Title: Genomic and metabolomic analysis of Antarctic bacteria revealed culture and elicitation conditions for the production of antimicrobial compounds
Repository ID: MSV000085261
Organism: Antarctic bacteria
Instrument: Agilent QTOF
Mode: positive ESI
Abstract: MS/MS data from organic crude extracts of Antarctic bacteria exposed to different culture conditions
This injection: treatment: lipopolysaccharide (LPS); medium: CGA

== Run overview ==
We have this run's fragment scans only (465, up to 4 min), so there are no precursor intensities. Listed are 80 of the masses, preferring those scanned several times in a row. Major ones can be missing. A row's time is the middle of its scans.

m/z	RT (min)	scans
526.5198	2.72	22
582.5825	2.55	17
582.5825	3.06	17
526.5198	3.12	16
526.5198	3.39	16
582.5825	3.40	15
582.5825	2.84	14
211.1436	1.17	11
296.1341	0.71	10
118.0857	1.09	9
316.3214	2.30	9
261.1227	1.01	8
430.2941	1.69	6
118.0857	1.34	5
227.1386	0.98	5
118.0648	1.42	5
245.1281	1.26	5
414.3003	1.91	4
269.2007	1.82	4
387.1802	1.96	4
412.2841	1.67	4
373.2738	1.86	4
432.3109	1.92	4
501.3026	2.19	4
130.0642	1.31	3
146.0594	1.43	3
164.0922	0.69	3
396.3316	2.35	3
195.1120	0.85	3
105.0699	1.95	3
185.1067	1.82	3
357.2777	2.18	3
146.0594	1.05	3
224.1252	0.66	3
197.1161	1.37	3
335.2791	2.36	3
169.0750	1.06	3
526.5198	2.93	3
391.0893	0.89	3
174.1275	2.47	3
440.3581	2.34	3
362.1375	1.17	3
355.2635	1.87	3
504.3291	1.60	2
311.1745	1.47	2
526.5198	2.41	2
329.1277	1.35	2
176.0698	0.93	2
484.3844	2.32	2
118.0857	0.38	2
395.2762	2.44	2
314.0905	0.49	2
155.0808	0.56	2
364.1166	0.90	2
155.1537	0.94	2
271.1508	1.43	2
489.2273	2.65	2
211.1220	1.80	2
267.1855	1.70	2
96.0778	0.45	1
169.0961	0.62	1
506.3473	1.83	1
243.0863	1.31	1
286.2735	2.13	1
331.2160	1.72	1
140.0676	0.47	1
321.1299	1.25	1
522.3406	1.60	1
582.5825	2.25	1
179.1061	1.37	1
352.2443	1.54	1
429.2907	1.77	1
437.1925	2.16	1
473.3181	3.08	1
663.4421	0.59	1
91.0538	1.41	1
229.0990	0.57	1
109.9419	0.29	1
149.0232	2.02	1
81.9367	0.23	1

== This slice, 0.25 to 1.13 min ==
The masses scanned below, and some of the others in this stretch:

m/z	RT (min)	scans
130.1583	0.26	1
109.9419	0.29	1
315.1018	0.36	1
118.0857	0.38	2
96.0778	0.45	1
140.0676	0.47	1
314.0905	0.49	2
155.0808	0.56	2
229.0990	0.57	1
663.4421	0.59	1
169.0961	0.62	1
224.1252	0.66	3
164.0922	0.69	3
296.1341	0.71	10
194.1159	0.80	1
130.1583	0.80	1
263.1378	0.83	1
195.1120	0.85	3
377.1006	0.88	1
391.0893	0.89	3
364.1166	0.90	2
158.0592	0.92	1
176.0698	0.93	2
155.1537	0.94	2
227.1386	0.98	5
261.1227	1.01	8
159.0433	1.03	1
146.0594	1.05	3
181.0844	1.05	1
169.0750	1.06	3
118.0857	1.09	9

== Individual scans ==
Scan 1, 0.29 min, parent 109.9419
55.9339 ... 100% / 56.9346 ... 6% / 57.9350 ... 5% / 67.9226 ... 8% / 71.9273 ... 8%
Reads as inorganic or metal-containing ion. Confidence 0.80.

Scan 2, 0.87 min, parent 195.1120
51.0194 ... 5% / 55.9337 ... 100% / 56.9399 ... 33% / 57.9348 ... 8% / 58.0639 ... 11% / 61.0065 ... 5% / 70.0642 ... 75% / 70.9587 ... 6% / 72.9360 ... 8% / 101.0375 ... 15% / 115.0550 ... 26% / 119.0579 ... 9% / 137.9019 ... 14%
The ion is C10H15N2O2+. This scan alone may not settle the call. Some main peaks are unassigned, so the spectrum may be mixed.

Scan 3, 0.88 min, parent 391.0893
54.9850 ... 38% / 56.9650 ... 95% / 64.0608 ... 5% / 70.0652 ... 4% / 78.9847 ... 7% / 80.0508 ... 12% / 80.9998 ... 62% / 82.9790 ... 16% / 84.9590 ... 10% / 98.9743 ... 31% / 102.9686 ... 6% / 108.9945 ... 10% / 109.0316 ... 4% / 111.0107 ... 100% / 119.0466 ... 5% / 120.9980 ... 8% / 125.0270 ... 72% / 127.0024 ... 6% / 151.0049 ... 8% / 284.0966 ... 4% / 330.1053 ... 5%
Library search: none. No formula scored well. Small ions: 127.0024 C5H3O4+, 80.0508 C5H6N+.

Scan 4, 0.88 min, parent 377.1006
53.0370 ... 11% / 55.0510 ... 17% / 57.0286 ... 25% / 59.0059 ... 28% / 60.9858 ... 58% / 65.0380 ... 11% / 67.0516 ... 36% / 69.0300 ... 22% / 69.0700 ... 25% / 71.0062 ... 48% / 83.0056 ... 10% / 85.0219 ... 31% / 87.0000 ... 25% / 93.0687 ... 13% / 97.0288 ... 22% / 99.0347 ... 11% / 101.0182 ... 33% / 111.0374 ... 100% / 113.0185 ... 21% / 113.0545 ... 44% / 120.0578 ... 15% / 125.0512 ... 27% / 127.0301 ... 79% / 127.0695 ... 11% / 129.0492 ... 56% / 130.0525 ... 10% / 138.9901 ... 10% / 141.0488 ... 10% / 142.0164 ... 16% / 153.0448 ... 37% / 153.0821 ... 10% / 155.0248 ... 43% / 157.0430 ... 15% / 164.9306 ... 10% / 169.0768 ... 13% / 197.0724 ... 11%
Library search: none. No formula scored well. Small ions: 69.0700 C5H9+.

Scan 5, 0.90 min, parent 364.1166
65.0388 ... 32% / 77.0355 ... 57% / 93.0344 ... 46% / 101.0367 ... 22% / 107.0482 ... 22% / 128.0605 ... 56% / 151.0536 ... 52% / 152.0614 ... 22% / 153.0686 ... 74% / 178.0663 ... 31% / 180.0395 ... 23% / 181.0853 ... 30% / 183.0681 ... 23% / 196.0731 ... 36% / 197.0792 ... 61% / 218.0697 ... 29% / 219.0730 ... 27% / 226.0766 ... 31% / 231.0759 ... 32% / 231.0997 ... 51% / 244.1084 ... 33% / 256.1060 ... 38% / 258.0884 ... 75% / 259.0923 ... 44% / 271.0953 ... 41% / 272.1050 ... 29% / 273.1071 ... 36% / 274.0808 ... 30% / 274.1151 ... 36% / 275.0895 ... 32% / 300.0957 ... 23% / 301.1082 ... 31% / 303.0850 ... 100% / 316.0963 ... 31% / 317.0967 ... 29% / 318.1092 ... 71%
Best ion formula, uncertain: C21H18NO5+. Confidence 0.61.
Fragment ions:
- m/z 65.0388 C5H5+
- m/z 93.0344 C6H5O+
- m/z 101.0367 C8H5+
- m/z 107.0482 C7H7O+
- m/z 151.0536 C12H7+
- m/z 153.0686 C12H9+
- m/z 178.0663 C13H8N+ (loss of C8H10O5)
- m/z 271.0953 C16H15O4+ (loss of C5H3NO)
- m/z 272.1050 C19H14NO+ (loss of C2H4O4)
- m/z 275.0895 C15H15O5+ (loss of C6H3N)
- m/z 316.0963 C20H14NO3+ (loss of CH4O2)
- m/z 318.1092 C20H16NO3+ (loss of CH2O2)
Possible structures for C21H17NO5 [M+H]+ (probability):
- CC1(C)OC(=O)C(=CNc2cccc(O)c2)c2c1ccc1ccc(=O)oc21: 19%
- O=C(O)C1C2C=CC3(CN(c4ccc(Oc5ccccc5)cc4)C(=O)C13)O2: 14%
- COc1ccc(-c2oc3c(c2CC(=O)O)c(=O)n(C)c2ccccc32)cc1: 5%
- other: 62%

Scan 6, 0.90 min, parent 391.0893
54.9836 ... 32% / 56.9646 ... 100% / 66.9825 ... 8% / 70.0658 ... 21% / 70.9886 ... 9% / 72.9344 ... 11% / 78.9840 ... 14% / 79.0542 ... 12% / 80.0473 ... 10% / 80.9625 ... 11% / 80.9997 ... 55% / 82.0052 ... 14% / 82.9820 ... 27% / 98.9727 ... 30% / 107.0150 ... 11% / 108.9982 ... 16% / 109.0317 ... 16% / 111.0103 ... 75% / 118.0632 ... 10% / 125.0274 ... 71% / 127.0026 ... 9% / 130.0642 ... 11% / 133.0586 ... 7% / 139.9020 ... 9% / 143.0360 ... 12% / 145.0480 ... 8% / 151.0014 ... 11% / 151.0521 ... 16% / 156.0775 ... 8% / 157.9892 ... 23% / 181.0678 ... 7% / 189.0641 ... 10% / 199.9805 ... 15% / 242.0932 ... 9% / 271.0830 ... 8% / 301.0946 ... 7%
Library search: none. No formula scored well. Small ions: 127.0026 C5H3O4+, 79.0542 C6H7+, 70.0658 C4H8N+.

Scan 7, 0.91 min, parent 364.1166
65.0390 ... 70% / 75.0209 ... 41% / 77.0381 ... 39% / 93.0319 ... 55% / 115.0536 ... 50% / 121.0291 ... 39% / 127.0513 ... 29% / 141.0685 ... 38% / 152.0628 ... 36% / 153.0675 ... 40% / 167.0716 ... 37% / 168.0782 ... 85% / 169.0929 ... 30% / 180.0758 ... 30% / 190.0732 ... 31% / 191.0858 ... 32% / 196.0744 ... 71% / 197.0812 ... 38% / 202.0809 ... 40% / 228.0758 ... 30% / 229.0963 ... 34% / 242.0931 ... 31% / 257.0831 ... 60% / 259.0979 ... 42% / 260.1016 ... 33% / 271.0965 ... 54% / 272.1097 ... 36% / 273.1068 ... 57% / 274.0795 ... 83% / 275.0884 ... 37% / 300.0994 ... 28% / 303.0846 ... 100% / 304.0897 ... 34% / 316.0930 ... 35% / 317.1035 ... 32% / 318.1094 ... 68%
Best ion formula, uncertain: C21H18NO5+. Confidence 0.58.
Fragment ions:
- m/z 65.0390 C5H5+
- m/z 77.0381 C6H5+
- m/z 93.0319 C6H5O+
- m/z 115.0536 C9H7+
- m/z 121.0291 C7H5O2+
- m/z 141.0685 C11H9+
- m/z 191.0858 C15H11+ (loss of C6H7NO5)
- m/z 196.0744 C13H10NO+ (loss of C8H8O4)
- m/z 271.0965 C16H15O4+ (loss of C5H3NO)
- m/z 275.0884 C15H15O5+ (loss of C6H3N)
- m/z 300.0994 C20H14NO2+ (loss of CH2O2 + H2O)
- m/z 316.0930 C20H14NO3+ (loss of CH4O2)
- m/z 318.1094 C20H16NO3+ (loss of CH2O2)
Possible structures for C21H17NO5 [M+H]+ (probability):
- Cc1nc(Cc2cccc(Oc3ccccc3)c2)c2c(c1O)C(O)OC2=O: 10%
- O=C(O)C1C2C=CC3(CN(c4ccc(Oc5ccccc5)cc4)C(=O)C13)O2: 5%
- COC1c2cc3c(cc2-c2ccc4cc5c(cc4c2N1C)OCO5)OCO3: 3%
- other: 82%

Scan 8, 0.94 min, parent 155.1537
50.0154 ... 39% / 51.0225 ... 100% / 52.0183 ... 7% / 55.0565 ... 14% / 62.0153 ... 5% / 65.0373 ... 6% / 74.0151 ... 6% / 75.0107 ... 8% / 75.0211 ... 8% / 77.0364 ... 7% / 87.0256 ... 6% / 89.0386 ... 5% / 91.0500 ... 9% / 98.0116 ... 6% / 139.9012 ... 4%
Likely formula C9H18N2 ([M+H]+, ion C9H19N2+). Confidence 0.84.
Fragment ions:
- m/z 51.0225 C4H3+
- m/z 65.0373 C5H5+

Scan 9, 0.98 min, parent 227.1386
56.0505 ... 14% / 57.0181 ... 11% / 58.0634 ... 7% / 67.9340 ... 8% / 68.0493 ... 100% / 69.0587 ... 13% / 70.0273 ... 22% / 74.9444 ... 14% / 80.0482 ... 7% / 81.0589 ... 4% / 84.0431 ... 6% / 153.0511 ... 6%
Likely formula C11H18N2O3 ([M+H]+, ion C11H19N2O3+). Confidence 0.90.
Fragment ions:
- m/z 56.0505 C3H6N+ (loss of C8H13NO3)
- m/z 58.0634 C3H8N+ (loss of C8H11NO3)
- m/z 68.0493 C4H6N+ (loss of C7H13NO3)
- m/z 70.0273 C3H4NO+ (loss of C8H15NO2)
- m/z 80.0482 C5H6N+ (loss of C6H13NO3)
- m/z 84.0431 C4H6NO+ (loss of C7H13NO2)
Possible structures for C11H18N2O3 [M+H]+ (probability):
- CC(C)CC1NC(=O)C2C(O)CCN2C1=O: 10%
- cyclo(L-Leu-L-4-Hyp), CC(C)CC1NC(=O)C2CC(O)CN2C1=O: 9%
- CCC(C)C1NC(=O)C2C(O)CCN2C1=O: 6%
- CCC(C)C1NC(=O)C2CC(O)CN2C1=O: 4%
- other: 71%

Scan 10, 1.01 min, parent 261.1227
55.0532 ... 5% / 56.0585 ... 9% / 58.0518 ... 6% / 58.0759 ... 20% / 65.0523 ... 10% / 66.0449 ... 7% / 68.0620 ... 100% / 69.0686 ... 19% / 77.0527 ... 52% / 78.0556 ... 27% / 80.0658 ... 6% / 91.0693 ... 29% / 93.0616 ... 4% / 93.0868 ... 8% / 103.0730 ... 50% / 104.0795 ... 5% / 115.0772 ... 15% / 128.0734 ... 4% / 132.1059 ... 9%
Likely cyclo(tyrosyl-prolyl), O=C1NC(Cc2ccc(O)cc2)C(=O)N2CCCC12 or a close isomer (C14H16N2O3, [M+H]+). Confidence 0.86. Likely class: Carboxylic acids and derivatives. This scan alone may not settle the call.
Fragment ions:
- m/z 55.0532 C4H7+
- m/z 69.0686 C5H9+ (loss of C9H8N2O3)
- m/z 78.0556 C2H8NO2+ (loss of C12H9NO)

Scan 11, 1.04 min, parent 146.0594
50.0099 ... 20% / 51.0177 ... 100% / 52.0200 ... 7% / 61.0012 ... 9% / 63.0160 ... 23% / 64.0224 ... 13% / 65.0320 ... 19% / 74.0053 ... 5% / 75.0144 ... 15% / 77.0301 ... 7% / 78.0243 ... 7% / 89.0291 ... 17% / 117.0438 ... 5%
The ion is C9H8NO+. Some main peaks are unassigned, so the spectrum may be mixed.

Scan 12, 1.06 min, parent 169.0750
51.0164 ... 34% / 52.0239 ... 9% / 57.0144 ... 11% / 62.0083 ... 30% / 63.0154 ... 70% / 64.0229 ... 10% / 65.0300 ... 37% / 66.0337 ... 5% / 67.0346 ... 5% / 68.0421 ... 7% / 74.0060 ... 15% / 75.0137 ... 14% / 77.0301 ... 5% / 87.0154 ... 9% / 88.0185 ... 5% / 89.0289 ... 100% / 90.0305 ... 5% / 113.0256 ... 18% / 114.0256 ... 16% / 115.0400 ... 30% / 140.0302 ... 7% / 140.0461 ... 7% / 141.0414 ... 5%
The ion is C11H9N2+. This scan alone may not settle the call. Some main peaks are unassigned, so the spectrum may be mixed.

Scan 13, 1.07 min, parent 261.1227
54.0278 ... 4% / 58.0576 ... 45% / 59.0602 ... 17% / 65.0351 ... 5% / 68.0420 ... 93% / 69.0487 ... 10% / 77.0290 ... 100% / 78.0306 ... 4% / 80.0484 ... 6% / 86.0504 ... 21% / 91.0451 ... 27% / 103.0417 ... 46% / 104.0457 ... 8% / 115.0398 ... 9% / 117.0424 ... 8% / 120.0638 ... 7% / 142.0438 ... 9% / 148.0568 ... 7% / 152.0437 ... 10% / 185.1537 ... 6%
Best ion formula, uncertain: C14H17N2O3+. This scan alone may not settle the call. Some main peaks are unassigned, so the spectrum may be mixed.

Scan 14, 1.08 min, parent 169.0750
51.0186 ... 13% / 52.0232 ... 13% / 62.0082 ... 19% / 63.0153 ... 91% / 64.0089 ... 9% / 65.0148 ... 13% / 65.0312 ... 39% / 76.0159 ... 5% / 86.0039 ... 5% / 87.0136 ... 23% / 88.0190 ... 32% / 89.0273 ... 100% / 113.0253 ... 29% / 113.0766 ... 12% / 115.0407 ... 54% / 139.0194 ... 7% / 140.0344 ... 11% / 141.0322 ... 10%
Likely formula C11H8N2 ([M+H]+, ion C11H9N2+). This scan alone may not settle the call. Confidence 0.93.
Fragment ions:
- m/z 65.0148 C3HN2+ (loss of C8H8)
Possible structures for C11H8N2 [M+H]+ (probability):
- Norharman, c1ccc2c(c1)[nH]c1cnccc12: 48%
- C1=Cc2c[nH]c3cccc(c23)C=N1: 4%
- other: 48%

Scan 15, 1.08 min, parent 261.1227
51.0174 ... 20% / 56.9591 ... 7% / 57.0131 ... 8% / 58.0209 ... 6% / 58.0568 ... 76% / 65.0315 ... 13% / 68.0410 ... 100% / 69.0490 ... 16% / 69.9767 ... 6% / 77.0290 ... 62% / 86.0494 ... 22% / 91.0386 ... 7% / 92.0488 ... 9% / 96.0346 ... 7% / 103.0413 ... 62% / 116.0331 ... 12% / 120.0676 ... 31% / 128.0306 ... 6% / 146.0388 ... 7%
Best ion formula, uncertain: C14H17N2O3+. This scan alone may not settle the call. Some main peaks are unassigned, so the spectrum may be mixed.

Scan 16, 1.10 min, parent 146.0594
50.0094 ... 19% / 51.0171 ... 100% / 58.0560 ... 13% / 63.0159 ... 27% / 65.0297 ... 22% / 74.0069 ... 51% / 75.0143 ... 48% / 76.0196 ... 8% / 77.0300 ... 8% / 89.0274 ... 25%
The ion is C9H8NO+. Some main peaks are unassigned, so the spectrum may be mixed.

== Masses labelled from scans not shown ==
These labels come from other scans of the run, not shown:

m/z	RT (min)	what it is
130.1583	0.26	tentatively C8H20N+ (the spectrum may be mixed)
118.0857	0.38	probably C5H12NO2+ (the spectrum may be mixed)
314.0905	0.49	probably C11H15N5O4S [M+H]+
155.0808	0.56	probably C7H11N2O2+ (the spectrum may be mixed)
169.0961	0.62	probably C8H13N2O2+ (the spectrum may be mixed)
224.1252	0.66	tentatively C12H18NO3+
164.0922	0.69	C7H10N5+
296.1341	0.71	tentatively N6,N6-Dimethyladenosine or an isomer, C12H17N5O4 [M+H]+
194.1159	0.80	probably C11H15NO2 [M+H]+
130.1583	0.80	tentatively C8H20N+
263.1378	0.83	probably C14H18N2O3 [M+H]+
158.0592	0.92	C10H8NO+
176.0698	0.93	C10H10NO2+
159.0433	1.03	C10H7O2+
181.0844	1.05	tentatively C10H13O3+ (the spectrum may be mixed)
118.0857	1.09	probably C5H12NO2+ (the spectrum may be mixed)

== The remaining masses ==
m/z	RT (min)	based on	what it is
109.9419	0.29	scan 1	probably an inorganic or metal-containing ion
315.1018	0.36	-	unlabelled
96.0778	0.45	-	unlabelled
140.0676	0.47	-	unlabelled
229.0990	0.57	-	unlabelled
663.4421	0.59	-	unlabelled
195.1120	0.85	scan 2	probably C10H15N2O2+ (the spectrum may be mixed)
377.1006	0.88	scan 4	unlabelled
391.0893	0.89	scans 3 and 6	unlabelled
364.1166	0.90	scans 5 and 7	tentatively C21H18NO5+
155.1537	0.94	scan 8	probably C9H18N2 [M+H]+
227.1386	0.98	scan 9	probably C11H18N2O3 [M+H]+
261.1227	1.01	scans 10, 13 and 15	likely cyclo(tyrosyl-prolyl) or an isomer, C14H16N2O3 [M+H]+
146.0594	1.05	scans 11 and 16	probably C9H8NO+ (the spectrum may be mixed)
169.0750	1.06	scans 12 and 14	probably C11H8N2 [M+H]+